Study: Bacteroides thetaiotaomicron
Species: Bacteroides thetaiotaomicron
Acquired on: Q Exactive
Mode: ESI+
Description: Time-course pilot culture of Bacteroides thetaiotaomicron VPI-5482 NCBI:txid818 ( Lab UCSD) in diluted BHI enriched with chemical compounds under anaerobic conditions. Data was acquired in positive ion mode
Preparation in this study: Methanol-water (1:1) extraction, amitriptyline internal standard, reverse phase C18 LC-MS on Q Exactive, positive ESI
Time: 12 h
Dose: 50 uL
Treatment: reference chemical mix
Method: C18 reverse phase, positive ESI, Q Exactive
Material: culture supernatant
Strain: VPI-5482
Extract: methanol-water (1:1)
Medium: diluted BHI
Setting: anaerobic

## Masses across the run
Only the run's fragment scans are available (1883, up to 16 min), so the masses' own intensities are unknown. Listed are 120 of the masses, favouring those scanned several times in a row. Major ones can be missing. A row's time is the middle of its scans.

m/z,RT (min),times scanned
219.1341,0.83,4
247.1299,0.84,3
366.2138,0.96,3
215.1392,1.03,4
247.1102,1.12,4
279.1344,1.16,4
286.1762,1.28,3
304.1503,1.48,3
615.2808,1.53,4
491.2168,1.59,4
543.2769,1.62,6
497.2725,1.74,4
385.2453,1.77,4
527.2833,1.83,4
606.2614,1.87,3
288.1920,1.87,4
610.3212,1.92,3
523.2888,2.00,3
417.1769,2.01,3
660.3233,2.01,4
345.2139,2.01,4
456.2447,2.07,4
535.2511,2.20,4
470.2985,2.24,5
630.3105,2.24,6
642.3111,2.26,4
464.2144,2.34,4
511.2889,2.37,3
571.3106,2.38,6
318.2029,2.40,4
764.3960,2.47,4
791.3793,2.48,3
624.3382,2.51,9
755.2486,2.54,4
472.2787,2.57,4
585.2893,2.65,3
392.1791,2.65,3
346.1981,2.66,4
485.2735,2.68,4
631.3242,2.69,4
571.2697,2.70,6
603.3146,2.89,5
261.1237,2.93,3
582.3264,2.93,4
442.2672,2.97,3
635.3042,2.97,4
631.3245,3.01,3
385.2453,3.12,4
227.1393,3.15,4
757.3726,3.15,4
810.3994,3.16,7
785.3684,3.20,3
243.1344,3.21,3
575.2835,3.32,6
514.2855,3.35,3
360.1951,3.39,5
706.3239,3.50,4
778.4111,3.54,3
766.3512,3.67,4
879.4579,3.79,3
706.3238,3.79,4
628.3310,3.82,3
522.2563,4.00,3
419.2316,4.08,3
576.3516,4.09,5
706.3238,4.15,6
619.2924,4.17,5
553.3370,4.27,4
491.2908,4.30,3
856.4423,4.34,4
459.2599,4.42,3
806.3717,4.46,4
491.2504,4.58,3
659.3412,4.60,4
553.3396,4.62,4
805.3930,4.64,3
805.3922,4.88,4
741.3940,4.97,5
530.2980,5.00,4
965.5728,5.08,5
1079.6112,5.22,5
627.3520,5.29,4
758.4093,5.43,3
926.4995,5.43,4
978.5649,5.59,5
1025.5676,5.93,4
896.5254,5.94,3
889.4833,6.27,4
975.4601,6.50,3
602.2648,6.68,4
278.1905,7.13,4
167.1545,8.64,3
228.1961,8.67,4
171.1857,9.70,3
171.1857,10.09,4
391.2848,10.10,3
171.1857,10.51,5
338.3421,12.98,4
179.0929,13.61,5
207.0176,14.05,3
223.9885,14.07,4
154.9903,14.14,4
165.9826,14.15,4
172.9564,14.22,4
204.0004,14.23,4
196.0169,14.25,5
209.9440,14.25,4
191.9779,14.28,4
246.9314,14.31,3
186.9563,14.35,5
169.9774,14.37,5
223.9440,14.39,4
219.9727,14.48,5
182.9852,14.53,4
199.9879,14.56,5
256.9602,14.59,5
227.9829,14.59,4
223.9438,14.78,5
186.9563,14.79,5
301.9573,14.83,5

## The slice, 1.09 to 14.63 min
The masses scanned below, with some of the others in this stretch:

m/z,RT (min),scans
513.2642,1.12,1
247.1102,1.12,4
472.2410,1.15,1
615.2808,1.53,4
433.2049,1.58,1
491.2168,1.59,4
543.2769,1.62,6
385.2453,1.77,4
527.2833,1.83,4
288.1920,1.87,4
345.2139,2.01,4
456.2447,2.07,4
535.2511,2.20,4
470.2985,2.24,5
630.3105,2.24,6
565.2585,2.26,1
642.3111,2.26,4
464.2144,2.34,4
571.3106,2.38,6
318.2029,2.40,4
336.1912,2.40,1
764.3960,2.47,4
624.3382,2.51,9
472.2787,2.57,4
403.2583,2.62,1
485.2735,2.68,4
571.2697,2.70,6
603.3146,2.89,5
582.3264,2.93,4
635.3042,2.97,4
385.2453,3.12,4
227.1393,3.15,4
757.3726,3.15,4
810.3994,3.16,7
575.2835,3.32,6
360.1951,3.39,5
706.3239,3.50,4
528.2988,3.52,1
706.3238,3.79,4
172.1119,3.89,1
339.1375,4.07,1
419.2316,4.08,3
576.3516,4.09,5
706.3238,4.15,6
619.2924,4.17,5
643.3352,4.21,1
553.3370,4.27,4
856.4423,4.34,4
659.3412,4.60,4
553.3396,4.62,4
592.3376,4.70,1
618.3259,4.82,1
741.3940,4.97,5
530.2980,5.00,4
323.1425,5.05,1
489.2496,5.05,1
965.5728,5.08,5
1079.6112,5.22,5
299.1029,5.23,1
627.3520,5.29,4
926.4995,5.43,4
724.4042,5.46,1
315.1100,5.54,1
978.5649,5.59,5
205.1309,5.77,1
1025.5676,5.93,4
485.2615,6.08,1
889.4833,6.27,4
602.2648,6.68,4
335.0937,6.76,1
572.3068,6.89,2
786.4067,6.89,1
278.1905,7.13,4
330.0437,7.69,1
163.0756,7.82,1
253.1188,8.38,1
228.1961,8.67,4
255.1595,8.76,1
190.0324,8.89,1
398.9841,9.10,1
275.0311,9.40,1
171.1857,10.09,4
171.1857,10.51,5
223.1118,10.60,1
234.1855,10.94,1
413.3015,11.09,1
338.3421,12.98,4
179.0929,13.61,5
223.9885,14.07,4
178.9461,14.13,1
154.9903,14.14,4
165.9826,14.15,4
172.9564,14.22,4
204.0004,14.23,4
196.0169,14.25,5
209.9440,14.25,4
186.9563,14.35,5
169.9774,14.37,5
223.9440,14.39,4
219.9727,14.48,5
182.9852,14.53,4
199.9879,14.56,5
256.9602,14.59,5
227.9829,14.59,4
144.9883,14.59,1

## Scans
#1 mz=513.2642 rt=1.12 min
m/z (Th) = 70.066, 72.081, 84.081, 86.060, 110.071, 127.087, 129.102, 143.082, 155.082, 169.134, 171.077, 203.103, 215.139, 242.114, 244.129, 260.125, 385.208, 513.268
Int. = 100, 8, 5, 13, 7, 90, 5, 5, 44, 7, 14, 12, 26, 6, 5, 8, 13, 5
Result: By mass alone: 171.077 C7H11N2O3+, 169.134 C9H17N2O+, 155.082 C7H11N2O2+, 143.082 C6H11N2O2+, 129.102 C6H13N2O+, 127.087 C6H11N2O+, 110.071 C5H8N3+, 86.060 C4H8NO+, 72.081 C4H10N+, 70.066 C4H8N+. Often a marker: 70.066 (proline immonium); isomers are possible.

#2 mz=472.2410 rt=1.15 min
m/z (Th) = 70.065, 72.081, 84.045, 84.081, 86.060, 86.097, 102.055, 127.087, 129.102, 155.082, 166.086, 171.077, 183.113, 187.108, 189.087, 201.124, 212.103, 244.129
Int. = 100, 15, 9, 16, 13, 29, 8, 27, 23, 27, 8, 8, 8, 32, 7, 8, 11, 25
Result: C20H34N5O8+; most likely C20H33N5O8 as [M+H]+. No structure assigned. Estimated probability 0.90.
Annotated peaks:
- 70.065 C4H8N+
- 72.081 C4H10N+
- 84.045 C4H6NO+
- 84.081 C5H10N+
- 86.060 C4H8NO+
- 86.097 C5H12N+
- 102.055 C4H8NO2+
- 127.087 C6H11N2O+
- 129.102 C6H13N2O+
- 155.082 C7H11N2O2+
- 166.086 C9H12NO2+
- 171.077 C7H11N2O3+
- 183.113 C9H15N2O2+
- 187.108 C8H15N2O3+
- 189.087 C7H13N2O4+
- 201.124 C9H17N2O3+
- 212.103 C9H14N3O3+
- 244.129 C10H18N3O4+

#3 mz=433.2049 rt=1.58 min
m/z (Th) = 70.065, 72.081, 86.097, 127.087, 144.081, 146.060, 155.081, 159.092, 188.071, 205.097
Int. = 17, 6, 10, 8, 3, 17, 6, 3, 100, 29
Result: By mass alone: 155.081 C7H11N2O2+, 127.087 C6H11N2O+, 86.097 C5H12N+, 72.081 C4H10N+, 70.065 C4H8N+. Often a marker: 70.065 (proline immonium); isomers are possible.

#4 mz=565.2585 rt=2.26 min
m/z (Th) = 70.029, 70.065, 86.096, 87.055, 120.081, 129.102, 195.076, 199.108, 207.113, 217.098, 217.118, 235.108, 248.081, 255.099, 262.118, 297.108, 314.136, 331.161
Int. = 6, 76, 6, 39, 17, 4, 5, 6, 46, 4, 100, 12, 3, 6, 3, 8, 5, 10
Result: Candidate ion formulas, none certain: C28H41N2O8S+, score 0.13; C20H37N8O11+, score 0.09. By mass alone: 120.081 C8H10N+, 87.055 C3H7N2O+, 86.096 C5H12N+, 70.065 C4H8N+, 70.029 C3H4NO+. Often a marker: 120.081 (phenylalanine immonium), 70.065 (proline immonium); isomers are possible.

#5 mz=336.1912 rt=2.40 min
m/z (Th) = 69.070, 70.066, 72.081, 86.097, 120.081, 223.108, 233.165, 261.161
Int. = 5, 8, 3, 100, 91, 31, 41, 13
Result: Tentatively Leu-Phe-Gly, CC(C)CC(N)C(=O)NC(Cc1ccccc1)C(=O)NCC(=O)O or a related isomer (C17H25N3O4, [M+H]+). Estimated probability 0.52. Likely class: Polypeptides.
Ranked candidates for C17H25N3O4 [M+H]+:
- Leu-Phe-Gly, CC(C)CC(N)C(=O)NC(Cc1ccccc1)C(=O)NCC(=O)O (0.38)
- Ile-Phe-Gly, CCC(C)C(N)C(=O)NC(Cc1ccccc1)C(=O)NCC(=O)O (0.07)
- something else (0.55)
Annotated peaks:
- 69.070 C5H9+
- 70.066 C4H8N+
- 86.097 C5H12N+
- 120.081 C8H10N+
- 223.108 C11H15N2O3+
- 233.165 C14H21N2O+
- 261.161 C15H21N2O2+

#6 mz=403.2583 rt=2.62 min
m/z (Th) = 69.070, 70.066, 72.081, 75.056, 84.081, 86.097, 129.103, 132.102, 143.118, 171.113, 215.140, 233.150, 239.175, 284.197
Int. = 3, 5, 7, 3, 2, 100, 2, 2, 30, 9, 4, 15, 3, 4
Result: Candidate ion formulas, none certain: C23H35N2O4+, score 0.29. By mass alone: 171.113 C8H15N2O2+, 143.118 C7H15N2O+, 86.097 C5H12N+, 72.081 C4H10N+, 70.066 C4H8N+. Often a marker: 86.097 (leucine or isoleucine immonium); isomers are possible.

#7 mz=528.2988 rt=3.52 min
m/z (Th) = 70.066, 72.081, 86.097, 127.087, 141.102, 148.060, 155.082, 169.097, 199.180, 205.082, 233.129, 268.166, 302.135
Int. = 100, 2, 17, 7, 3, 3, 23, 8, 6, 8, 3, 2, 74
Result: By mass alone: 169.097 C8H13N2O2+, 155.082 C7H11N2O2+, 127.087 C6H11N2O+, 86.097 C5H12N+, 70.066 C4H8N+. Often a marker: 86.097 (leucine or isoleucine immonium), 70.066 (proline immonium); isomers are possible.

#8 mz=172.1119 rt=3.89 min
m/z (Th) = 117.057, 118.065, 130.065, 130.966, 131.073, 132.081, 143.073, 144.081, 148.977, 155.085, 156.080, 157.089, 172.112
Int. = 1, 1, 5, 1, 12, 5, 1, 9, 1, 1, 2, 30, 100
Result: Ion formula C12H14N+; adduct and structure open. Estimated probability 0.99.
Annotated peaks:
- 130.065 C9H8N+
- 131.073 C9H9N+•
- 132.081 C9H10N+
- 144.081 C10H10N+
- 156.080 C11H10N+
- 157.089 C11H11N+•
- 172.112 C12H14N+ precursor

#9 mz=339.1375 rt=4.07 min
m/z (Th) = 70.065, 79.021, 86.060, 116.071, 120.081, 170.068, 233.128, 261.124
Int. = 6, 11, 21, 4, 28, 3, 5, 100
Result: Level 4: C16H22N2O4S | [M+H]+.
Annotated peaks:
- 70.065 C4H8N+
- 79.021 C2H7OS+
- 86.060 C4H8NO+
- 120.081 C8H10N+
- 233.128 C13H17N2O2+
- 261.124 C14H17N2O3+

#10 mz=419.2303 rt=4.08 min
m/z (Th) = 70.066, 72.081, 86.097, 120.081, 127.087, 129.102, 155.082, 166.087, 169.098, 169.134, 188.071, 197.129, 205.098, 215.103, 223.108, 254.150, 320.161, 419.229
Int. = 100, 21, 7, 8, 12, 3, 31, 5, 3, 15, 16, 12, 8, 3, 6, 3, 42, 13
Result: C21H31N4O5+; most likely C21H30N4O5 as [M+H]+. No structure assigned. Estimated probability 0.95. Likely class: Polypeptides.
Ranked candidates for C21H30N4O5 [M+H]+:
- CC(C)C(NC(=O)C1CCCN1C(=O)CN)C(=O)NC(Cc1ccccc1)C(=O)O (in silico) (0.16)
- something else (0.84)
Annotated peaks:
- 70.066 C4H8N+
- 72.081 C4H10N+
- 86.097 C5H12N+
- 120.081 C8H10N+
- 127.087 C6H11N2O+
- 155.082 C7H11N2O2+
- 166.087 C9H12NO2+
- 169.134 C9H17N2O+
- 188.071 C11H10NO2+
- 197.129 C10H17N2O2+
- 205.098 C11H13N2O2+
- 223.108 C11H15N2O3+
- 320.161 C16H22N3O4+
- 419.229 C21H31N4O5+ precursor

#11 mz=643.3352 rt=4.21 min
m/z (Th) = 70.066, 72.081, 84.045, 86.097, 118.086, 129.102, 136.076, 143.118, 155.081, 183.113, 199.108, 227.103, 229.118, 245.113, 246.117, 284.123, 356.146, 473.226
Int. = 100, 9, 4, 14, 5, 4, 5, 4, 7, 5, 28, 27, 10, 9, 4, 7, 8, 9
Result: By mass alone: 155.081 C7H11N2O2+, 118.086 C5H12NO2+, 86.097 C5H12N+, 72.081 C4H10N+, 70.066 C4H8N+. Often a marker: 70.066 (proline immonium); isomers are possible.

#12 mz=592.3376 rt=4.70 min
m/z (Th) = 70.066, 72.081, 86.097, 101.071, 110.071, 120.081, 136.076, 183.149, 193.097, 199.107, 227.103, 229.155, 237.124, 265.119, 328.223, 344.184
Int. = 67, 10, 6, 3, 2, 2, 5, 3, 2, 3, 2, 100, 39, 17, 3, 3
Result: C29H46N5O8+; most likely C29H45N5O8 as [M+H]+. No structure assigned. Estimated probability 0.99.
Annotated peaks:
- 70.066 C4H8N+
- 72.081 C4H10N+
- 86.097 C5H12N+
- 136.076 C8H10NO+
- 229.155 C11H21N2O3+
- 237.124 C12H17N2O3+
- 265.119 C13H17N2O4+

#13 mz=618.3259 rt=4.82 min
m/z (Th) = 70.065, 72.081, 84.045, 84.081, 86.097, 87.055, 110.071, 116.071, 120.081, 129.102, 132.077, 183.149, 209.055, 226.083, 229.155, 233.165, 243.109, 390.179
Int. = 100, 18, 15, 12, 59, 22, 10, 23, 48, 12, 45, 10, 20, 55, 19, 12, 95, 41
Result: By mass alone: 129.102 C6H13N2O+, 120.081 C8H10N+, 116.071 C5H10NO2+, 110.071 C5H8N3+, 87.055 C3H7N2O+, 86.097 C5H12N+, 84.081 C5H10N+, 84.045 C4H6NO+, 72.081 C4H10N+, 70.065 C4H8N+. Often a marker: 120.081 (phenylalanine immonium), 84.045 (glutamate or glutamine fragment), 70.065 (proline immonium); isomers are possible.

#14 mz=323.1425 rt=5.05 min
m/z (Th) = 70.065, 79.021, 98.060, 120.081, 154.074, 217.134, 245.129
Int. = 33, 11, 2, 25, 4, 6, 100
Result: Ion C16H23N2O3S+; neutral C16H22N2O3S, RDBE 7; structure open.
Annotated peaks:
- 70.065 C4H8N+
- 79.021 C2H7OS+
- 120.081 C8H10N+
- 217.134 C13H17N2O+
- 245.129 C14H17N2O2+

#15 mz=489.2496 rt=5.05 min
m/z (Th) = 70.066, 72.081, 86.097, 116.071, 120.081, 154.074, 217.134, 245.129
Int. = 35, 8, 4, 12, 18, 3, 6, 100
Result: Ion formula C28H33N4O4+; adduct and structure open. Estimated probability 1.00. Likely class: Carboxylic acids and derivatives.
Annotated peaks:
- 70.066 C4H8N+
- 72.081 C4H10N+
- 116.071 C5H10NO2+
- 120.081 C8H10N+
- 217.134 C13H17N2O+
- 245.129 C14H17N2O2+

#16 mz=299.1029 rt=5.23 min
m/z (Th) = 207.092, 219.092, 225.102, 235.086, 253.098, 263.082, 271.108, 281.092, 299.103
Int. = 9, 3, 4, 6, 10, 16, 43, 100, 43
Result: C16H15N2O4+; most likely C16H14N2O4 as [M+H]+. No structure assigned. Estimated probability 0.96.
Ranked candidates for C16H14N2O4 [M+H]+:
- O=C(O)CCCc1nc(C(=O)O)cc2c1[nH]c1ccccc12 (in silico) (0.17)
- something else (0.83)
Annotated peaks:
- 207.092 C14H11N2+
- 225.102 C14H13N2O+
- 235.086 C15H11N2O+
- 253.098 C15H13N2O2+
- 263.082 C16H11N2O2+
- 271.108 C15H15N2O3+
- 281.092 C16H13N2O3+
- 299.103 C16H15N2O4+ precursor

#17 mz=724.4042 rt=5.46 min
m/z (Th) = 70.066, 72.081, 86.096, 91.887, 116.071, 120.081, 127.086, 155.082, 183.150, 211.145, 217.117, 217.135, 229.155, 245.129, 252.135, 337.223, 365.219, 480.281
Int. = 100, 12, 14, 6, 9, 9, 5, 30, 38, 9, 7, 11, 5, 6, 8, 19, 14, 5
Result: C37H54N7O8+; most likely C37H53N7O8 as [M+H]+. No structure assigned. Estimated probability 0.98. Likely class: Polypeptides.
Ranked candidates for C37H53N7O8 [M+H]+:
- CCC(C)C(NC(=O)C1CCCN1C(=O)CNC(=O)C1CCCN1C(=O)C(Cc1ccccc1)NC(=O)C1CCCN1)C(=O)N1CCCC1C(=O)O (in silico) (0.09)
- CC(C)CC(NC(=O)C1CCCN1C(=O)CNC(=O)C1CCCN1C(=O)C(Cc1ccccc1)NC(=O)C1CCCN1)C(=O)N1CCCC1C(=O)O (in silico) (0.03)
- something else (0.88)
Annotated peaks:
- 70.066 C4H8N+
- 72.081 C4H10N+
- 86.096 C5H12N+
- 116.071 C5H10NO2+
- 120.081 C8H10N+
- 127.086 C6H11N2O+
- 155.082 C7H11N2O2+
- 183.150 C10H19N2O+
- 211.145 C11H19N2O2+
- 229.155 C11H21N2O3+
- 245.129 C14H17N2O2+
- 252.135 C12H18N3O3+
- 337.223 C17H29N4O3+
- 365.219 C18H29N4O4+
- 480.281 C23H38N5O6+

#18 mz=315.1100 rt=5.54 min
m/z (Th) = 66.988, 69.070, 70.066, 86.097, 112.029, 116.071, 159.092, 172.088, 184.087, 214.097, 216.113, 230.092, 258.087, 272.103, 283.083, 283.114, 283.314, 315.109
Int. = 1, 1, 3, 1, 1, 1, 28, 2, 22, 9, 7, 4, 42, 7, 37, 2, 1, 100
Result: C15H15N4O4+; most likely C15H14N4O4 as [M+H]+. No structure assigned. Estimated probability 0.97. Likely class: Pteridines and derivatives.
Annotated peaks:
- 70.066 C4H8N+
- 159.092 C10H11N2+
- 184.087 C11H10N3+
- 214.097 C12H12N3O+
- 216.113 C12H14N3O+
- 230.092 C12H12N3O2+
- 258.087 C13H12N3O3+
- 272.103 C14H14N3O3+
- 283.083 C14H11N4O3+
- 315.109 C15H15N4O4+ precursor

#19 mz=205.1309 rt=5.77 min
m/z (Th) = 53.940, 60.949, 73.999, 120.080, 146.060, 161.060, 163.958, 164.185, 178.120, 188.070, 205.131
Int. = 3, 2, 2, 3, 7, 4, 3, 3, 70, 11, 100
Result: Ion formula C10H18N2NaO+; adduct and structure open. Another ion of the same compound would help confirm this. Estimated probability 0.93.
Annotated peaks:
- 120.080 C8H10N+
- 178.120 C9H17NNaO+
- 205.131 C10H18N2NaO+ precursor

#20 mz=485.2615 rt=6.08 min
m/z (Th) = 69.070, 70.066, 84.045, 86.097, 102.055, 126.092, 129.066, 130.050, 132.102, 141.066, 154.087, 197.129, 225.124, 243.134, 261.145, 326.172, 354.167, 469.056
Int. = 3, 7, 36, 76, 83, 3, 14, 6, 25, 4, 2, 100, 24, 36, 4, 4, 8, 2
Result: Best ion formula, uncertain: C22H37N4O8+. Estimated probability 0.90.
Annotated peaks:
- 70.066 C4H8N+
- 84.045 C4H6NO+
- 86.097 C5H12N+
- 102.055 C4H8NO2+
- 129.066 C5H9N2O2+
- 130.050 C5H8NO3+
- 132.102 C6H14NO2+
- 141.066 C6H9N2O2+
- 197.129 C10H17N2O2+
- 225.124 C11H17N2O3+
- 243.134 C11H19N2O4+
- 261.145 C11H21N2O5+
- 326.172 C15H24N3O5+

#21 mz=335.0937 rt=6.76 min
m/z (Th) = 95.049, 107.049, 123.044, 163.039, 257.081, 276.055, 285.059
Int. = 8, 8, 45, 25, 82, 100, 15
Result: Best ion formula, uncertain: C17H19O5S+. Estimated probability 0.61.
Ranked candidates for C17H18O5S [M+H]+:
- OCCSC1c2ccc(O)cc2OC(c2ccc(O)cc2)C1O (in silico) (0.16)
- something else (0.84)
Annotated peaks:
- 95.049 C6H7O+
- 107.049 C7H7O+
- 123.044 C7H7O2+
- 163.039 C9H7O3+
- 257.081 C15H13O4+
- 285.059 C16H13O3S+

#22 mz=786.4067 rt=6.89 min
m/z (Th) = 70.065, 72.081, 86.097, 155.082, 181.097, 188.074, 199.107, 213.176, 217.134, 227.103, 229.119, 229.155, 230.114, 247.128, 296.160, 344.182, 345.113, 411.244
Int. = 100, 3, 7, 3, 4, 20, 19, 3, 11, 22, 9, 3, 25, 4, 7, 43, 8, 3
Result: Ion formula C38H56N7O11+; adduct and structure open. Estimated probability 0.94.
Annotated peaks:
- 70.065 C4H8N+
- 86.097 C5H12N+
- 181.097 C9H13N2O2+
- 199.107 C9H15N2O3+
- 217.134 C13H17N2O+
- 227.103 C10H15N2O4+
- 296.160 C14H22N3O4+
- 344.182 C15H26N3O6+

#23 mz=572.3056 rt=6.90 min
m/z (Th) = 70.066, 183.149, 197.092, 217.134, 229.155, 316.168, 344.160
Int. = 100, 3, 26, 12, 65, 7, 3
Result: C29H42N5O7+; most likely C29H41N5O7 as [M+H]+. No structure assigned. Estimated probability 0.94.
Annotated peaks:
- 70.066 C4H8N+
- 197.092 C9H13N2O3+
- 217.134 C13H17N2O+
- 229.155 C11H21N2O3+

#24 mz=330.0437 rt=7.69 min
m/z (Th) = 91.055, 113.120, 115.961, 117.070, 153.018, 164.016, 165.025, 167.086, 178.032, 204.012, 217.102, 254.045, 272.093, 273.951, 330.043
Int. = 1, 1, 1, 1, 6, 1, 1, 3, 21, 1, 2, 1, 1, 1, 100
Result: Candidate ion formulas, none certain: C16H12NO5S+, score 0.86. If right, neutral C16H11NO5S, [M+H]+. Assuming C16H12NO5S+: fragments: 254.045 C14H8NO4+, 204.012 C10H6NO2S+, 178.032 C9H8NOS+, 167.086 C13H11+, 164.016 C8H6NOS+, 153.018 C7H5O4+, 91.055 C7H7+.

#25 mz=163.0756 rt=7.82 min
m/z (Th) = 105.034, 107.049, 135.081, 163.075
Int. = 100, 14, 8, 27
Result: Ion formula C10H11O2+; adduct and structure open. May be an in-source fragment. Estimated probability 1.00.
Annotated peaks:
- 105.034 C7H5O+
- 107.049 C7H7O+
- 135.081 C9H11O+
- 163.075 C10H11O2+ precursor

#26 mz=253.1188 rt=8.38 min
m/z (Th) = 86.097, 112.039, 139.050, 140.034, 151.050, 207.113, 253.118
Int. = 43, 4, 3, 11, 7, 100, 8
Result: C12H17N2O4+; most likely C12H16N2O4 as [M+H]+. No structure assigned. Estimated probability 1.00.
Ranked candidates for C12H16N2O4 [M+H]+:
- CCC(C)C(NC(=O)c1ncccc1O)C(=O)O (0.16)
- something else (0.84)
Annotated peaks:
- 86.097 C5H12N+
- 140.034 C6H6NO3+
- 151.050 C7H7N2O2+
- 207.113 C11H15N2O2+
- 253.118 C12H17N2O4+ precursor

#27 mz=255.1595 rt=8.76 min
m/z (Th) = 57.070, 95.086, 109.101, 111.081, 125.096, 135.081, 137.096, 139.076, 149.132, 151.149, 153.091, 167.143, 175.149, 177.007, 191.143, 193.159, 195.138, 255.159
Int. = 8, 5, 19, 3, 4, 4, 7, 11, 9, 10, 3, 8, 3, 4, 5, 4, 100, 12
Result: Ion formula C14H23O4+; adduct and structure open. Estimated probability 0.99.
Annotated peaks:
- 57.070 C4H9+
- 95.086 C7H11+
- 109.101 C8H13+
- 135.081 C9H11O+
- 137.096 C9H13O+
- 139.076 C8H11O2+
- 149.132 C11H17+
- 151.149 C11H19+
- 167.143 C11H19O+
- 191.143 C13H19O+
- 193.159 C13H21O+
- 195.138 C12H19O2+
- 255.159 C14H23O4+ precursor

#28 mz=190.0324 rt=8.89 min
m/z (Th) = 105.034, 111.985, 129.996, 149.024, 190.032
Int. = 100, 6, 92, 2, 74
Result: Ion formula C10H8NOS+; adduct and structure open. Estimated probability 0.99.
Annotated peaks:
- 105.034 C7H5O+
- 111.985 C4H2NOS+
- 190.032 C10H8NOS+ precursor

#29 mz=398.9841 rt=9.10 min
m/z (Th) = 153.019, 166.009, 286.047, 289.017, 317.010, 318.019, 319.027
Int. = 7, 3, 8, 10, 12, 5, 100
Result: C15H11O9S2+; most likely C15H10O9S2 as [M+H]+. No structure assigned. Estimated probability 0.97.
Ranked candidates for C15H10O9S2 [M+H]+:
- O=c1cc(-c2ccc(O)c(O)c2SS(=O)(=O)O)oc2cc(O)cc(O)c12 (in silico) (0.13)
- something else (0.87)
Annotated peaks:
- 153.019 C7H5O4+
- 289.017 C14H9O5S+
- 319.027 C15H11O6S+

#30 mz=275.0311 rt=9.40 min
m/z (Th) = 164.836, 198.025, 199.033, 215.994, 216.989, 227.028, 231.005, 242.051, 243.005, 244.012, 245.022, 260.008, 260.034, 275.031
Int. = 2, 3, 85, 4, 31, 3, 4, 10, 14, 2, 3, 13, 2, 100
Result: Ion formula C13H11N2OS2+; adduct and structure open. Estimated probability 0.99.
Annotated peaks:
- 199.033 C11H7N2S+
- 215.994 C11H6NS2+
- 231.005 C11H7N2S2+
- 242.051 C13H10N2OS+•
- 243.005 C12H7N2S2+
- 260.008 C12H8N2OS2+•
- 275.031 C13H11N2OS2+ precursor

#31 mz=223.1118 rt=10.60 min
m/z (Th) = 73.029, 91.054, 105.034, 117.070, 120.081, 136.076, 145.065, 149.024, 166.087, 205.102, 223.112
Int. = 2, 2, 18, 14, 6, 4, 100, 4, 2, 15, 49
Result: C16H15O+; most likely C16H14O as [M+H]+. No structure assigned. Estimated probability 0.95.
Ranked candidates for C16H14O [M+H]+:
- 4-phenyl-3,4-dihydro-2H-naphthalen-1-one, O=C1CCC(c2ccccc2)c2ccccc21 (0.09)
- Dypnone, CC(=CC(=O)c1ccccc1)c1ccccc1 (0.07)
- something else (0.84)
Annotated peaks:
- 105.034 C7H5O+
- 117.070 C9H9+
- 145.065 C10H9O+
- 205.102 C16H13+
- 223.112 C16H15O+ precursor

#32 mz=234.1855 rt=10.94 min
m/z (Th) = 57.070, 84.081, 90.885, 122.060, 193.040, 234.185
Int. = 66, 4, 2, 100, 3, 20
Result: C15H24NO+; most likely C15H23NO as [M+H]+. No structure assigned. Estimated probability 0.86.
Annotated peaks:
- 57.070 C4H9+
- 84.081 C5H10N+
- 122.060 C7H8NO+
- 234.185 C15H24NO+ precursor

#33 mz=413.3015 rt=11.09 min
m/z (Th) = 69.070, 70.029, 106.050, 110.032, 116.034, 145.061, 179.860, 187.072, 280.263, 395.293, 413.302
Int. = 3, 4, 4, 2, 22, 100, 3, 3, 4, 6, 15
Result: Ion formula C22H41N2O5+; adduct and structure open. Another ion of the same compound would help confirm this. Estimated probability 0.96.
Annotated peaks:
- 116.034 C4H6NO3+
- 145.061 C5H9N2O3+
- 280.263 C18H34NO+
- 413.302 C22H41N2O5+ precursor

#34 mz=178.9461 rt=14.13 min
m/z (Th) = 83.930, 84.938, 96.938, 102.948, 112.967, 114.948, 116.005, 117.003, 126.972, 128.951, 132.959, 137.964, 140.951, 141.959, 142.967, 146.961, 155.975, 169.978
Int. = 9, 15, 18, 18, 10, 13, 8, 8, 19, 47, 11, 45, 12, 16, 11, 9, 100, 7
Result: Likely inorganic or metal-containing ion. Estimated probability 0.80.

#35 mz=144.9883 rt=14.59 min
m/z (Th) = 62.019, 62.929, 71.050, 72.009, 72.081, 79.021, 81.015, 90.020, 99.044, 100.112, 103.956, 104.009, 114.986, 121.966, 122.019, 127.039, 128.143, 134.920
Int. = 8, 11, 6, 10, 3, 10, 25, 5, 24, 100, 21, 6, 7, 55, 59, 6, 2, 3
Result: Unknown.

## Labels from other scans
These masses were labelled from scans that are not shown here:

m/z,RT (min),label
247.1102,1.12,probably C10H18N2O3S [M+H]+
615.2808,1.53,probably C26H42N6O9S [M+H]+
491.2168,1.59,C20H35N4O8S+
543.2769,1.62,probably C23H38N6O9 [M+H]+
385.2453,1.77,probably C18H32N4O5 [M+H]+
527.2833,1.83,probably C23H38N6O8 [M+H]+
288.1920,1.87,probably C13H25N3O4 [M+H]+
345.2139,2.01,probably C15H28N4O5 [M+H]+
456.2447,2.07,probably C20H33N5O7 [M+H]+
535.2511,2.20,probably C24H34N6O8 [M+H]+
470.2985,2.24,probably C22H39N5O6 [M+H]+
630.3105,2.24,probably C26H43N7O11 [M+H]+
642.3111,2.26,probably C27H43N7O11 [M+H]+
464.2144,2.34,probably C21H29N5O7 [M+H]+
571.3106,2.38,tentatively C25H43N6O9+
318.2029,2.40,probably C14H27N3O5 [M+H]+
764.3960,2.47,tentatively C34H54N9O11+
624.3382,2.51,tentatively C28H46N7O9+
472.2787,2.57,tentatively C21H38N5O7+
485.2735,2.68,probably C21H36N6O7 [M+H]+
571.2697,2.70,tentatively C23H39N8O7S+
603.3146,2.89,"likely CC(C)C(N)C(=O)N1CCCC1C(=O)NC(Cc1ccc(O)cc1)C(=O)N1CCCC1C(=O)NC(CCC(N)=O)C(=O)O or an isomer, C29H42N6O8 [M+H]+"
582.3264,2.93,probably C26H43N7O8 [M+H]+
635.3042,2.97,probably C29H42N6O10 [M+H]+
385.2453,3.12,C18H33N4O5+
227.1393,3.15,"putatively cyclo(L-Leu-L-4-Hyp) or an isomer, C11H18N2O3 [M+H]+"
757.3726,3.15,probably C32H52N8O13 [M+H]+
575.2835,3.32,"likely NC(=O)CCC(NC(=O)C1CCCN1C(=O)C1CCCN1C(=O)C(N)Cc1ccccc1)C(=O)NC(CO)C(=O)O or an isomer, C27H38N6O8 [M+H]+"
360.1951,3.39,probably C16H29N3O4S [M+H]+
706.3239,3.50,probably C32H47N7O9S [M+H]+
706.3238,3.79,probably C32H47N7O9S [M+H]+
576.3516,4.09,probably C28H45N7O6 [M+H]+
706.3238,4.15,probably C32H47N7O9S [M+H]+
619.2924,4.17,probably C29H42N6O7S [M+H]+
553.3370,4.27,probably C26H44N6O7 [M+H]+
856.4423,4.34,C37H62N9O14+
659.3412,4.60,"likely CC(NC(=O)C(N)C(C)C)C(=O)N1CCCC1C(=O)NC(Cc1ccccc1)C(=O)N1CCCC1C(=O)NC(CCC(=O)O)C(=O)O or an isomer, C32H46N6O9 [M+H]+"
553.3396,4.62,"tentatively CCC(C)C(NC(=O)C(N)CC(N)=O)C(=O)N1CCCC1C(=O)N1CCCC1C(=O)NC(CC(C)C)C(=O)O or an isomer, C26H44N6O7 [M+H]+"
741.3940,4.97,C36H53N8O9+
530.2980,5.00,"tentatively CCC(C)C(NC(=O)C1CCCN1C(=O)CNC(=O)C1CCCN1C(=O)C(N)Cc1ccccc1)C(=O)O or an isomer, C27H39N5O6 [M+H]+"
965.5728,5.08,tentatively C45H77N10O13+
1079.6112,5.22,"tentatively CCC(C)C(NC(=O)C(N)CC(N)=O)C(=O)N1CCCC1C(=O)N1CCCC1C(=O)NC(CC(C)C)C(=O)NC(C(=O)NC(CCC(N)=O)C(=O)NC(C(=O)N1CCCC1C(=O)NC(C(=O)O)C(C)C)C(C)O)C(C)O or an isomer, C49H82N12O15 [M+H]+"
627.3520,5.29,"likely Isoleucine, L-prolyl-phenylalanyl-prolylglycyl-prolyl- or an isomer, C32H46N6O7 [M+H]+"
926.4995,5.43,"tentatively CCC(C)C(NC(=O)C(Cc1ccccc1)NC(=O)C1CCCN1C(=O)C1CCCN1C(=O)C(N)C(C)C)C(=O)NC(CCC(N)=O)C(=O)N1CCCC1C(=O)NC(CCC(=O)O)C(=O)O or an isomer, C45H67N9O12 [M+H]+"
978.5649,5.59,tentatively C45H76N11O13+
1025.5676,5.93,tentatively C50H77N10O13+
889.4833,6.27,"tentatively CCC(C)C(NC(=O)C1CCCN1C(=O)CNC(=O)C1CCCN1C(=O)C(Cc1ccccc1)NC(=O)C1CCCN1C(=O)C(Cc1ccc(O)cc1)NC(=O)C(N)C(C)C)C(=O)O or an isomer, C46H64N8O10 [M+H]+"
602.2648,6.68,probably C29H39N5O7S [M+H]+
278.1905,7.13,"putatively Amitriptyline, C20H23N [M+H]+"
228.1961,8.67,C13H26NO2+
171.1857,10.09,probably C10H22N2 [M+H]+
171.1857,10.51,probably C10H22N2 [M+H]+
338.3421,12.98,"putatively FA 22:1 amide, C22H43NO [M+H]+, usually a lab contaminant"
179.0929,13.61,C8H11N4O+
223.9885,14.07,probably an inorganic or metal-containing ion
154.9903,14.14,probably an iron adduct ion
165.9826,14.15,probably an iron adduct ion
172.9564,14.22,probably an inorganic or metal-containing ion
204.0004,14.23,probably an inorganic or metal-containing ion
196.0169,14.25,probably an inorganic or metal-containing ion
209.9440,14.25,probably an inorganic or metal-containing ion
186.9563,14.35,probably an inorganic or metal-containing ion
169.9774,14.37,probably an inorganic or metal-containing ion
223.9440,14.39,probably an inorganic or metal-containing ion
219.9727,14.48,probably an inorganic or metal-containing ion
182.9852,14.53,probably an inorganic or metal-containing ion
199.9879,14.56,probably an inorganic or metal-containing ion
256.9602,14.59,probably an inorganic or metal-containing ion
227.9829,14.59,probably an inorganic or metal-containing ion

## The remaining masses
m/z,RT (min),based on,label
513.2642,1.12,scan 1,no label
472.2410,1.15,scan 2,probably C20H33N5O8 [M+H]+
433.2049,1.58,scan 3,no label
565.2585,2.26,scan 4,no label
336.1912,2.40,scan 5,"tentatively Leu-Phe-Gly or an isomer, C17H25N3O4 [M+H]+"
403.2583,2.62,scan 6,no label
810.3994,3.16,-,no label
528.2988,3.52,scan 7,no label
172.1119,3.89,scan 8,C12H14N+
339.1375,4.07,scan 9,probably C16H22N2O4S [M+H]+
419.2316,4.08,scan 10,probably C21H30N4O5 [M+H]+
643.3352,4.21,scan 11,no label
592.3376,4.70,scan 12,probably C29H45N5O8 [M+H]+
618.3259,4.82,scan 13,no label
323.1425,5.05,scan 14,C16H23N2O3S+
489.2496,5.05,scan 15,C28H33N4O4+
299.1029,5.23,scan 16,probably C16H14N2O4 [M+H]+
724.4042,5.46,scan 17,probably C37H53N7O8 [M+H]+
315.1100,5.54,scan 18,probably C15H14N4O4 [M+H]+
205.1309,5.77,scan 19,probably C10H18N2NaO+
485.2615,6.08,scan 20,tentatively C22H37N4O8+
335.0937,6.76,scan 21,tentatively C17H19O5S+
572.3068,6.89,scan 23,probably C29H41N5O7 [M+H]+
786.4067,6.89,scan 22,C38H56N7O11+
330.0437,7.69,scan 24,no label
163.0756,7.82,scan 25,C10H11O2+
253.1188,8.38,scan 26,probably C12H16N2O4 [M+H]+
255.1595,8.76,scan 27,C14H23O4+
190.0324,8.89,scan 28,C10H8NOS+
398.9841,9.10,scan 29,probably C15H10O9S2 [M+H]+
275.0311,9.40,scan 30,C13H11N2OS2+
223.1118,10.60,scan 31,probably C16H14O [M+H]+
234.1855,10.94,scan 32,probably C15H23NO [M+H]+
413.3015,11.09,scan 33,probably C22H41N2O5+
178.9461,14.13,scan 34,probably an inorganic or metal-containing ion
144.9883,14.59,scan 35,no label